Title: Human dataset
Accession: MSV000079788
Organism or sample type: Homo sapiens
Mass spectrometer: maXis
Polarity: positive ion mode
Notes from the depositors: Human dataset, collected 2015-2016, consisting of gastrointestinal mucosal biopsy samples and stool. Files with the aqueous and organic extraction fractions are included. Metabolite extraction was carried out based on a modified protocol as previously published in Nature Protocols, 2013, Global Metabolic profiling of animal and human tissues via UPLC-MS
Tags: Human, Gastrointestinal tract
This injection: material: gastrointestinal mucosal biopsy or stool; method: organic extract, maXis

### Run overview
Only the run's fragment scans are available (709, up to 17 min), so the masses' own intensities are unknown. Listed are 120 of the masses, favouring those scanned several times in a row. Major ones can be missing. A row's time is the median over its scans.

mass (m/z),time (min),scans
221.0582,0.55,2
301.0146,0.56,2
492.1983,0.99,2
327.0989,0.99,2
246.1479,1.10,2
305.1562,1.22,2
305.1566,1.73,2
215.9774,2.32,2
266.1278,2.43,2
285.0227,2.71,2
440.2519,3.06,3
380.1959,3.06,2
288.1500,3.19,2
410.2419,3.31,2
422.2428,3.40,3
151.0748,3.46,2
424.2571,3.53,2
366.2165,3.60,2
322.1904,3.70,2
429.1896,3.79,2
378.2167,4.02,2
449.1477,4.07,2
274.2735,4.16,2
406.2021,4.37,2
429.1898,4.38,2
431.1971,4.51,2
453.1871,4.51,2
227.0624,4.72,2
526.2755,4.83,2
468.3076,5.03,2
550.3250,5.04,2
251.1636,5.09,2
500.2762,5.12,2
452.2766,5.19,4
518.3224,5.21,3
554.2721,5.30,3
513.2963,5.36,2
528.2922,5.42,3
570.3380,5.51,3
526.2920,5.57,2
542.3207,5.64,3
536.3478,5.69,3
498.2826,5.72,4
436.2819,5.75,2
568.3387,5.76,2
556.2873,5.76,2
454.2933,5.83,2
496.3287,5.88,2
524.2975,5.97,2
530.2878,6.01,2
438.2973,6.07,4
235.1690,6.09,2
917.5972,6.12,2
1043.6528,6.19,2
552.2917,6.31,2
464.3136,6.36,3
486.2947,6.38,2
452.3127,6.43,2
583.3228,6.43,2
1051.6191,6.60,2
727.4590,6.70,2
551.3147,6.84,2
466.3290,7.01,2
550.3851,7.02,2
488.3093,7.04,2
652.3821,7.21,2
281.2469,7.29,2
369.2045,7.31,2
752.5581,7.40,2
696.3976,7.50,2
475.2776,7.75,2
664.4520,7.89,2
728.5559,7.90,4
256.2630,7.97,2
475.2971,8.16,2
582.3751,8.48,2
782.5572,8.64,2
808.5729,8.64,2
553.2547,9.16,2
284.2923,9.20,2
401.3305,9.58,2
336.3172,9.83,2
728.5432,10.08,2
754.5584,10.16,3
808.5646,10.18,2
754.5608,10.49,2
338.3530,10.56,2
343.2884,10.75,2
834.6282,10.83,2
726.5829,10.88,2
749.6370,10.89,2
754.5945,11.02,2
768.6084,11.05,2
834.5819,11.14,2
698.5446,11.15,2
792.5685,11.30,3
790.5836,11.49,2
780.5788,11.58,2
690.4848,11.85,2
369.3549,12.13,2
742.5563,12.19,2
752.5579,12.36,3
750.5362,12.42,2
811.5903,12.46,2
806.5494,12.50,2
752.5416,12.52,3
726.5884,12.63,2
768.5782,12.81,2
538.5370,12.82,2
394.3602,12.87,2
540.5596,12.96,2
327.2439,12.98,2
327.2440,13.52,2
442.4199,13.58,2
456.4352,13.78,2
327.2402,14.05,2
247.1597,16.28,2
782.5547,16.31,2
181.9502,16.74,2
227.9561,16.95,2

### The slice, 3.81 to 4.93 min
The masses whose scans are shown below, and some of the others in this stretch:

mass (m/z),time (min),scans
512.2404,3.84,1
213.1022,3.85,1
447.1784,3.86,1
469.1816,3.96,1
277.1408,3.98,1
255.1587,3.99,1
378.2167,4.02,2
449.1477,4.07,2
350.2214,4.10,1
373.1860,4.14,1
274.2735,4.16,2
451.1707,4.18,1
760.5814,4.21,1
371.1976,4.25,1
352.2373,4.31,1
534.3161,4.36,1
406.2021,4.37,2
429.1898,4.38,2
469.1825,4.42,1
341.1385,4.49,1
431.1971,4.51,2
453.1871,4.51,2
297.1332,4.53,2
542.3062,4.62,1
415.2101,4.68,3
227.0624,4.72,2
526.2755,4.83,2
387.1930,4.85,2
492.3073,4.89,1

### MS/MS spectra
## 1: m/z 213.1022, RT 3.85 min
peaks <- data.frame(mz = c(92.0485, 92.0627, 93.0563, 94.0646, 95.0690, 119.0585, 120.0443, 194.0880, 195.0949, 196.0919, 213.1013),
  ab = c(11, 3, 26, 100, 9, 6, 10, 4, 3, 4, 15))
[M+H]+ of C13H12N2O, probably 1,3-Diphenylurea, O=C(Nc1ccccc1)Nc1ccccc1.
Possible structures for C13H12N2O [M+H]+ (probability):
  1,3-Diphenylurea, O=C(Nc1ccccc1)Nc1ccccc1, p=0.84
  N,2-diphenyloxaziridin-3-amine, c1ccc(NC2ON2c2ccccc2)cc1, p=0.03
  something else, p=0.13
Annotated peaks:
  92.0485 C6H6N+ (piece *Nc1ccccc1)
  93.0563 C6H7N+•
  94.0646 C6H8N+ (piece *Nc1ccccc1)
  120.0443 C7H6NO+ (piece *C(=O)Nc1ccccc1)
  213.1013 C13H13N2O+ (precursor)

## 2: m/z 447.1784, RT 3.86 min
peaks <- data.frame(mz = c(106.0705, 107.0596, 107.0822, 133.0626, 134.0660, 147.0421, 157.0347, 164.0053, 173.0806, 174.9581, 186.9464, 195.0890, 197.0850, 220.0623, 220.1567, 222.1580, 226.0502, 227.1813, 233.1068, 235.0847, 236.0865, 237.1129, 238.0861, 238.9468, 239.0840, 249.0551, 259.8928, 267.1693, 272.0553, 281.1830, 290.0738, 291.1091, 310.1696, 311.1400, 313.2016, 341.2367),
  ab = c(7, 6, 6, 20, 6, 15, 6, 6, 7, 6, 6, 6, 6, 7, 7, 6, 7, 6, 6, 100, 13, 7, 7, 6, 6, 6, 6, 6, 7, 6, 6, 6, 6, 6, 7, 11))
Comes out with scan 1, and together they fit one molecule, C13H12N2O, as [M+H]+ there and [2M+Na]+ here. [2M+Na]+ of C13H12N2O, probably 1,3-Diphenylurea, O=C(Nc1ccccc1)Nc1ccccc1. Another ion of the same compound would help confirm this.
Annotated peaks:
  107.0596 C6H7N2+
  133.0626 C7H10NaO+
  195.0890 C11H12N2Na+
  233.1068 C16H13N2+
  237.1129 C14H13N4+
  238.0861 C15H12NO2+
  239.0840 C19H11+
  291.1091 C16H16N2NaO2+

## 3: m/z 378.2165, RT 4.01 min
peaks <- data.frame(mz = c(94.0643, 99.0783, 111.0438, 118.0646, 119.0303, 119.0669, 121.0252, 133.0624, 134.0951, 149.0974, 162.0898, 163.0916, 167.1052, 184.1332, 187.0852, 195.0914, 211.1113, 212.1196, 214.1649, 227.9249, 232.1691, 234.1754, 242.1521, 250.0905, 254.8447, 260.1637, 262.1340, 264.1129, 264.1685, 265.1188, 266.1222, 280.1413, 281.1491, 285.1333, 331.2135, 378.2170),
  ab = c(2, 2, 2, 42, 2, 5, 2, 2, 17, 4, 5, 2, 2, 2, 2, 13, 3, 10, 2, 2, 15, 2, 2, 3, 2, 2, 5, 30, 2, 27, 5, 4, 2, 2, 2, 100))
Likely formula C23H27N3O2 ([M+H]+, ion C23H28N3O2+). A better scan would help confirm this.
Annotated peaks:
  94.0643 C6H8N+
  111.0438 C6H7O2+
  118.0646 C8H8N+
  134.0951 C9H12N+
  162.0898 C10H12NO+
  184.1332 C10H18NO2+
  187.0852 C11H11N2O+
  195.0914 C13H11N2+
  211.1113 C15H15O+
  212.1196 C15H16O+•
  232.1691 C15H22NO+
  260.1637 C16H22NO2+
  264.1129 C16H14N3O+
  264.1685 C14H22N3O2+
  265.1188 C16H15N3O+•
  378.2170 C23H28N3O2+ (precursor)

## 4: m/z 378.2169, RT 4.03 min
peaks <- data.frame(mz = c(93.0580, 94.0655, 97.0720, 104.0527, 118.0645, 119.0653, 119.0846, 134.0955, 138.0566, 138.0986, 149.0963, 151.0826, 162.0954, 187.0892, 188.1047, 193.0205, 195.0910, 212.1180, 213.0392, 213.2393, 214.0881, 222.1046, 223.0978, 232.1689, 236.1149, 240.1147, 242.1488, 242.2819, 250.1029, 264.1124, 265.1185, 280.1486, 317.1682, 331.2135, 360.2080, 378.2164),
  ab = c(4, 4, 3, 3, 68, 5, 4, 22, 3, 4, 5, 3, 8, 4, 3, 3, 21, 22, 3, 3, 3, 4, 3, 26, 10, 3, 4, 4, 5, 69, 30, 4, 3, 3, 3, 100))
Likely formula C23H27N3O2 ([M+H]+, ion C23H28N3O2+).
Annotated peaks:
  94.0655 C6H8N+
  118.0645 C8H8N+
  119.0846 C9H11+
  134.0955 C9H12N+
  149.0963 C10H13O+
  195.0910 C13H11N2+
  212.1180 C13H14N3+
  232.1689 C15H22NO+
  264.1124 C16H14N3O+
  378.2164 C23H28N3O2+ (precursor)

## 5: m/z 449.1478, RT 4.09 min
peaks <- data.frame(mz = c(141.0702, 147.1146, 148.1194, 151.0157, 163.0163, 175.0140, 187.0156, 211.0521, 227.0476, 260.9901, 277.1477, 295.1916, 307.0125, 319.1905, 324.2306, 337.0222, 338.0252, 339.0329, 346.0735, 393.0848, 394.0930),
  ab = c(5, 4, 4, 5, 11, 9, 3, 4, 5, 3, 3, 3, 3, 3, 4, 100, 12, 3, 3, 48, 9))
Tentative composition C19H31O8P2+. A better scan would help confirm this.
Possible structures for C19H30O8P2 [M+H]+ (probability):
  CC(C)(C)c1ccc(OP2(=O)OCC3(COP(=O)(O)OC3)CO2)c(C(C)(C)C)c1, p=0.32
  something else, p=0.68
Annotated peaks:
  141.0702 C11H9+
  151.0157 C4H8O4P+
  175.0140 C6H8O4P+
  337.0222 C11H15O8P2+
  393.0848 C15H23O8P2+

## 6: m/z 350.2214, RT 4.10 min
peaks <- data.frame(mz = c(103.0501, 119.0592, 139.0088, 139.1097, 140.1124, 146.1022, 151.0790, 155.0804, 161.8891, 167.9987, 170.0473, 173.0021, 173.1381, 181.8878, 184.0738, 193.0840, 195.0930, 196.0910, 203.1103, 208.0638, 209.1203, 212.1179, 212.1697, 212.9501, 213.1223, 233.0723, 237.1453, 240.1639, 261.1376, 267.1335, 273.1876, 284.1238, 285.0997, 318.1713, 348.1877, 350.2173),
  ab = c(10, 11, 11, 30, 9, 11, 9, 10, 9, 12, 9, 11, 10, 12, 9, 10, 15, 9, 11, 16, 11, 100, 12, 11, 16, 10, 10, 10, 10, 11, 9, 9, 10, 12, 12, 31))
By mass alone: 173.1381 C7H17N4O+, 119.0592 C7H7N2+. Formula: undetermined. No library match.

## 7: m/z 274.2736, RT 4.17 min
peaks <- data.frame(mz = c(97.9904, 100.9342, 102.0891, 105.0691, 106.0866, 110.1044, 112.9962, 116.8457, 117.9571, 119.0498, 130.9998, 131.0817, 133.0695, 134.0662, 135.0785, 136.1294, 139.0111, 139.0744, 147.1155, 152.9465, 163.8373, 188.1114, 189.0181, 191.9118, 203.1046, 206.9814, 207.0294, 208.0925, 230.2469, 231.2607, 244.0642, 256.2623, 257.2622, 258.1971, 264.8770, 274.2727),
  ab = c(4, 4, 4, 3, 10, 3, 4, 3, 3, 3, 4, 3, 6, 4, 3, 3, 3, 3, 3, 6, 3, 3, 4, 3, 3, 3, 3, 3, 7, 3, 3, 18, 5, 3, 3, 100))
Ion formula C16H36NO2+; adduct and structure open.

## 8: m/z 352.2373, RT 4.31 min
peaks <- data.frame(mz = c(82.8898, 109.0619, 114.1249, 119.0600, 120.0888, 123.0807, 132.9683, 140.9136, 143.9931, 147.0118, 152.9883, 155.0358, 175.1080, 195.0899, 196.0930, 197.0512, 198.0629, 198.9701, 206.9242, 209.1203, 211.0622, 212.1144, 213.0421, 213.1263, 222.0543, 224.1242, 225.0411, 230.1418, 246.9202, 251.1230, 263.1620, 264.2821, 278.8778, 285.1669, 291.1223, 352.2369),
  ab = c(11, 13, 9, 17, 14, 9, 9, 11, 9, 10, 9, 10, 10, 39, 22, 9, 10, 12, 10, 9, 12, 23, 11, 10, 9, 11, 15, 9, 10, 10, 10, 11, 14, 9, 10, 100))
By mass alone: 123.0807 C8H11O+, 119.0600 C7H7N2+. Formula: undetermined. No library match.

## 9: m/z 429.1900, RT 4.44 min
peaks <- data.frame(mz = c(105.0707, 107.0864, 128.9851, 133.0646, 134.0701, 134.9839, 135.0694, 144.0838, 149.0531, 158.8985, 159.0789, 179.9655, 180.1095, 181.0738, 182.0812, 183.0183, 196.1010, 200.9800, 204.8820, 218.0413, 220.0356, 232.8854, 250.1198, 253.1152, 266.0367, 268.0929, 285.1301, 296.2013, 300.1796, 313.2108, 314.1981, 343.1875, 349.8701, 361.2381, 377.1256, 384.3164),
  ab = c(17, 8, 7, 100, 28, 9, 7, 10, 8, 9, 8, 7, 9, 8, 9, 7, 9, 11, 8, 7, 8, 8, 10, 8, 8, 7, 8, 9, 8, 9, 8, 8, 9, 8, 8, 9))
Tentative composition C24H29O7+. A better scan would help confirm this.
Annotated peaks:
  133.0646 C9H9O+
  159.0789 C11H11O+
  250.1198 C14H18O4+•
  343.1875 C21H27O4+

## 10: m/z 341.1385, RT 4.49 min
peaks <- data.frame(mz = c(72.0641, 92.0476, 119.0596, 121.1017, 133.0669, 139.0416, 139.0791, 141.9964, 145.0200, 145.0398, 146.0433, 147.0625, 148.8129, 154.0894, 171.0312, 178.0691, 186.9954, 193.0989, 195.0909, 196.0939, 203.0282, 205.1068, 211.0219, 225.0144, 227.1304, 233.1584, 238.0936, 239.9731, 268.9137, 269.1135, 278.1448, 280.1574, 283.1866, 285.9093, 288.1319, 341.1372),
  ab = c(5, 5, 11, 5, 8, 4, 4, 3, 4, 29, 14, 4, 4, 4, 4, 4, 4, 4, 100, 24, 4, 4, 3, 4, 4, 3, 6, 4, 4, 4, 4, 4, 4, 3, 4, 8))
Tentative composition C21H17N4O+.
Possible structures for C21H16N4O [M+H]+ (probability):
  1-phenyl-2,5-bis(phenylimino)imidazolidin-4-one, O=C1NC(=Nc2ccccc2)N(c2ccccc2)C1=Nc1ccccc1, p=0.16
  something else, p=0.84
Annotated peaks:
  119.0596 C7H7N2+
  145.0398 C8H5N2O+
  195.0909 C13H11N2+
  341.1372 C21H17N4O+ (precursor)

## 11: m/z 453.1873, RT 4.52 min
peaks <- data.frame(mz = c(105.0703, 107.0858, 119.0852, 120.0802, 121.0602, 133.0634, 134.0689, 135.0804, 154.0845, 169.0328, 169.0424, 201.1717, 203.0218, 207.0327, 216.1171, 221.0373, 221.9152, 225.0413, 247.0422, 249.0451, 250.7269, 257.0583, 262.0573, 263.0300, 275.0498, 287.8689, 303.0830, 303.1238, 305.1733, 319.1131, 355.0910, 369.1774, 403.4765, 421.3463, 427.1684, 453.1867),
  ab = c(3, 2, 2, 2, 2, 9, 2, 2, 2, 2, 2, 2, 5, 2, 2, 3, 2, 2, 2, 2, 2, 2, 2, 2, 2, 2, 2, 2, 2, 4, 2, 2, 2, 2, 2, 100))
By mass alone: 135.0804 C9H11O+, 120.0802 C8H10N+, 119.0852 C9H11+, 107.0858 C8H11+, 105.0703 C8H9+. Formula: undetermined. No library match.

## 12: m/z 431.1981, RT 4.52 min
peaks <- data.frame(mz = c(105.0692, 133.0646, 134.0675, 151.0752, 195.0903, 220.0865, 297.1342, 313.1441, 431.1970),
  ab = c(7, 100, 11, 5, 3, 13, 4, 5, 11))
By mass alone: 105.0692 C8H9+. Candidate ion formulas, none certain: C23H31N2O4S+ 0.26. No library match.

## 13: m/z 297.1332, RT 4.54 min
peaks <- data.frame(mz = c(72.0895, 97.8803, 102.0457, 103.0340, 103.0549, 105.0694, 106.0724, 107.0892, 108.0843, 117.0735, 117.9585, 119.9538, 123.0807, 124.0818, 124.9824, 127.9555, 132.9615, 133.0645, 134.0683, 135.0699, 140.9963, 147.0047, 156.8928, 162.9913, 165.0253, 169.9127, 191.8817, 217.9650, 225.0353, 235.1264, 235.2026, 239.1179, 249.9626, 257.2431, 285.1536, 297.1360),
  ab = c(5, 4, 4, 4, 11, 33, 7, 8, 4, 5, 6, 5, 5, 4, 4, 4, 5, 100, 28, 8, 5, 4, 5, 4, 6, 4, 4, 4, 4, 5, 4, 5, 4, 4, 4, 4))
Tentative composition C15H21O6+.
Annotated peaks:
  105.0694 C8H9+
  123.0807 C8H11O+
  133.0645 C9H9O+

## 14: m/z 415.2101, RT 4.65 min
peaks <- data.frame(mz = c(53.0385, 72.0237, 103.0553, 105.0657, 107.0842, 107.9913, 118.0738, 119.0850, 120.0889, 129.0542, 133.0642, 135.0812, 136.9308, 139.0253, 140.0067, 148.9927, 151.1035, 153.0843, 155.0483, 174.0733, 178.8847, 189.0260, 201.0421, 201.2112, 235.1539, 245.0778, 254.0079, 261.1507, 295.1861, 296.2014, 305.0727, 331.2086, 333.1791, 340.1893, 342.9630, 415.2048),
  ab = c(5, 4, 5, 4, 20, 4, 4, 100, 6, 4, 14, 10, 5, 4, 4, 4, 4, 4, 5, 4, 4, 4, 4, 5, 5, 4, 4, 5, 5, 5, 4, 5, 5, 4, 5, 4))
Likely formula C24H30O6 ([M+H]+, ion C24H31O6+).
Possible structures (probability):
  COCC(Cc1ccc(OC)c(OC)c1)C(COC)Cc1cc(OC)c2c(c1)OCO2 as [M+H-H2O]+, p=0.15
  Dimethyldibenzylidene sorbitol, Cc1ccc(C2OC3COC(c4ccc(C)c(C)c4)OC3C(C(O)CO)O2)cc1C as [M+H]+, p=0.15
  something else, p=0.70
Annotated peaks:
  53.0385 C4H5+
  107.0842 C8H11+
  119.0850 C9H11+
  133.0642 C9H9O+
  155.0483 C11H7O+
  235.1539 C11H23O5+
  415.2048 C24H31O6+ (precursor)

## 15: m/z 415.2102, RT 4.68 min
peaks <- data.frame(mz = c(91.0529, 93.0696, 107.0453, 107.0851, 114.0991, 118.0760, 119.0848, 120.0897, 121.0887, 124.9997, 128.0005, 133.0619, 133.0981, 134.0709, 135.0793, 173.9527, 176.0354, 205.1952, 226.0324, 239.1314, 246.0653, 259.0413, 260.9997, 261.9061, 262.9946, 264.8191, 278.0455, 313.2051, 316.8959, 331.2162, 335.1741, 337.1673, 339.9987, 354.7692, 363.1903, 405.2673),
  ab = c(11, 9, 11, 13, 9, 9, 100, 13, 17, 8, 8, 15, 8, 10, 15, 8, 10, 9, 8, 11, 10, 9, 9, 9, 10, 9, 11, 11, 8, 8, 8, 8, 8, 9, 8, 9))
Tentative composition C24H31O6+.
Annotated peaks:
  91.0529 C7H7+
  93.0696 C7H9+
  107.0851 C8H11+
  119.0848 C9H11+
  135.0793 C9H11O+
  205.1952 C15H25+

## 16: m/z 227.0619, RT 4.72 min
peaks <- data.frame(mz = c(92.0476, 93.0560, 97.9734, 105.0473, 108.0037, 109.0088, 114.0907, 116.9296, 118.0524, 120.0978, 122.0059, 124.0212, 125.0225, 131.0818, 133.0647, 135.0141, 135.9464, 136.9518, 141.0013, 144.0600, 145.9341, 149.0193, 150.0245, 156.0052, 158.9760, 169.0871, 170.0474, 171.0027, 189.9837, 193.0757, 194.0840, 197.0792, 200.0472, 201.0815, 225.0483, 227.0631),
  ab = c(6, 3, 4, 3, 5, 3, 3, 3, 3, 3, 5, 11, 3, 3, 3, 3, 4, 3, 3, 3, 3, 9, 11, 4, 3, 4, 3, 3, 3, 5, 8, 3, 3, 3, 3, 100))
Tentative composition C13H11N2S+. The call may need more than this one scan.

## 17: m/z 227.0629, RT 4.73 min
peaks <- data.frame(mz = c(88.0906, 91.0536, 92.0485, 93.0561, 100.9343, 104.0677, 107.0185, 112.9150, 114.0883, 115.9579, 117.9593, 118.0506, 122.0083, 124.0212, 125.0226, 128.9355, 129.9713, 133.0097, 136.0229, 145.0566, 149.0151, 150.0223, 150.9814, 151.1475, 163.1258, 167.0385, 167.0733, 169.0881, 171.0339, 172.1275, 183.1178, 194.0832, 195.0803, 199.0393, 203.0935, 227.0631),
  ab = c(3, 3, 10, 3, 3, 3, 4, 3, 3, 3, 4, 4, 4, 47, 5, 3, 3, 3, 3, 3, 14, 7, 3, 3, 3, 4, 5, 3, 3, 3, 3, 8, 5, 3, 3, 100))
Tentative composition C13H11N2S+.
Possible structures for C13H10N2S [M+H]+ (probability):
  N-phenyl-1,3-benzothiazol-2-amine, c1ccc(Nc2nc3ccccc3s2)cc1, p=0.35
  something else, p=0.65
Annotated peaks:
  91.0536 C7H7+
  92.0485 C6H6N+
  124.0212 C6H6NS+
  133.0097 C8H5S+
  149.0151 C7H5N2S+
  167.0733 C12H9N+•
  194.0832 C13H10N2+•
  227.0631 C13H11N2S+ (precursor)

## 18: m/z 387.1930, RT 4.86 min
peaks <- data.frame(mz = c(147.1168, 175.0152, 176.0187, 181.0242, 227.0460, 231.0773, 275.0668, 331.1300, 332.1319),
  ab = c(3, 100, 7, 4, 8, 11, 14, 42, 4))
Tentative composition C19H32O6P+.
Possible structures for C19H31O6P [M+H]+ (probability):
  CC(C)(C)c1ccc(OP2(=O)OCC(CO)(CO)CO2)c(C(C)(C)C)c1 (in silico), p=0.18
  something else, p=0.82
Annotated peaks:
  175.0152 C6H8O4P+
  227.0460 C10H12O4P+
  231.0773 C10H16O4P+
  275.0668 C11H16O6P+
  331.1300 C15H24O6P+

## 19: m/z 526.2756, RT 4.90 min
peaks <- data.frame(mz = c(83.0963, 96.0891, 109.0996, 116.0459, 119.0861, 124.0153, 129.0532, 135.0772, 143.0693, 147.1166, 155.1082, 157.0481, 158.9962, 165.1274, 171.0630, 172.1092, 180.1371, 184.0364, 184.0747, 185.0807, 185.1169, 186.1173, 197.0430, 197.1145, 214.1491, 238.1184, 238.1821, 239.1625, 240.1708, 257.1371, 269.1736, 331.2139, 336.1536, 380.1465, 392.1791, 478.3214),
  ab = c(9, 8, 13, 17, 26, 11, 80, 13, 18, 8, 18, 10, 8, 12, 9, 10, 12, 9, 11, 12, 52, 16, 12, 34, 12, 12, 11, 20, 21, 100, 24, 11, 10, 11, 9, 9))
By mass alone: 165.1274 C11H17O+, 147.1166 C11H15+. Formula: undetermined. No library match.

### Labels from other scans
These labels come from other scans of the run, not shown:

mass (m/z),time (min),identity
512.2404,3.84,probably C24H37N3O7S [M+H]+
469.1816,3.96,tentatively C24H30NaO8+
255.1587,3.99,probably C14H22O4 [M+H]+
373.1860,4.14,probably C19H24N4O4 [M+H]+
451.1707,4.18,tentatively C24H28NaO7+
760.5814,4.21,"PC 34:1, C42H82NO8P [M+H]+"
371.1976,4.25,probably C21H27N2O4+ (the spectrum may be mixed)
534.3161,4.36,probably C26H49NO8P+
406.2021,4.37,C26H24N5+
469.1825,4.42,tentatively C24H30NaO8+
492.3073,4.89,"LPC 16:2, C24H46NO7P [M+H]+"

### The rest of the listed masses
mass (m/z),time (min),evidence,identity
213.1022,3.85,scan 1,"likely 1,3-Diphenylurea, C13H12N2O [M+H]+, usually a lab contaminant"
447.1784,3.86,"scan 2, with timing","probably [2M+Na]+ of the molecule that gives 213.1022 (likely 1,3-Diphenylurea), usually a lab contaminant"
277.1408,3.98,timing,probably [M+Na]+ of the molecule that gives 255.1587 (C14H22O4)
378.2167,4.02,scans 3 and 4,probably C23H27N3O2 [M+H]+
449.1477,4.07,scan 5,tentatively C19H31O8P2+
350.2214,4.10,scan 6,unlabelled
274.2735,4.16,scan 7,probably C16H36NO2+
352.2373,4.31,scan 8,unlabelled
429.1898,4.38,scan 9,tentatively C24H29O7+
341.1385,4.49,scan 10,tentatively C21H17N4O+
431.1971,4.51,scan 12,unlabelled
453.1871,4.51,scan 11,unlabelled
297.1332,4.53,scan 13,tentatively C15H21O6+
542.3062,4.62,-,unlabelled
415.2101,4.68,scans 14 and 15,probably C24H30O6 [M+H]+
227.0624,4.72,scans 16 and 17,tentatively C13H11N2S+
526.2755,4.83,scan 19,unlabelled
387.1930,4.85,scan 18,tentatively C19H32O6P+

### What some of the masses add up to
- At 3.85 min, 2 masses probably come from one molecule, likely 1,3-Diphenylurea (C13H12N2O), usually a lab contaminant: 213.1022 [M+H]+ and 447.1784 [2M+Na]+.
- At 3.99 min, 2 masses probably come from one molecule, C14H22O4: 255.1587 [M+H]+ and 277.1408 [M+Na]+.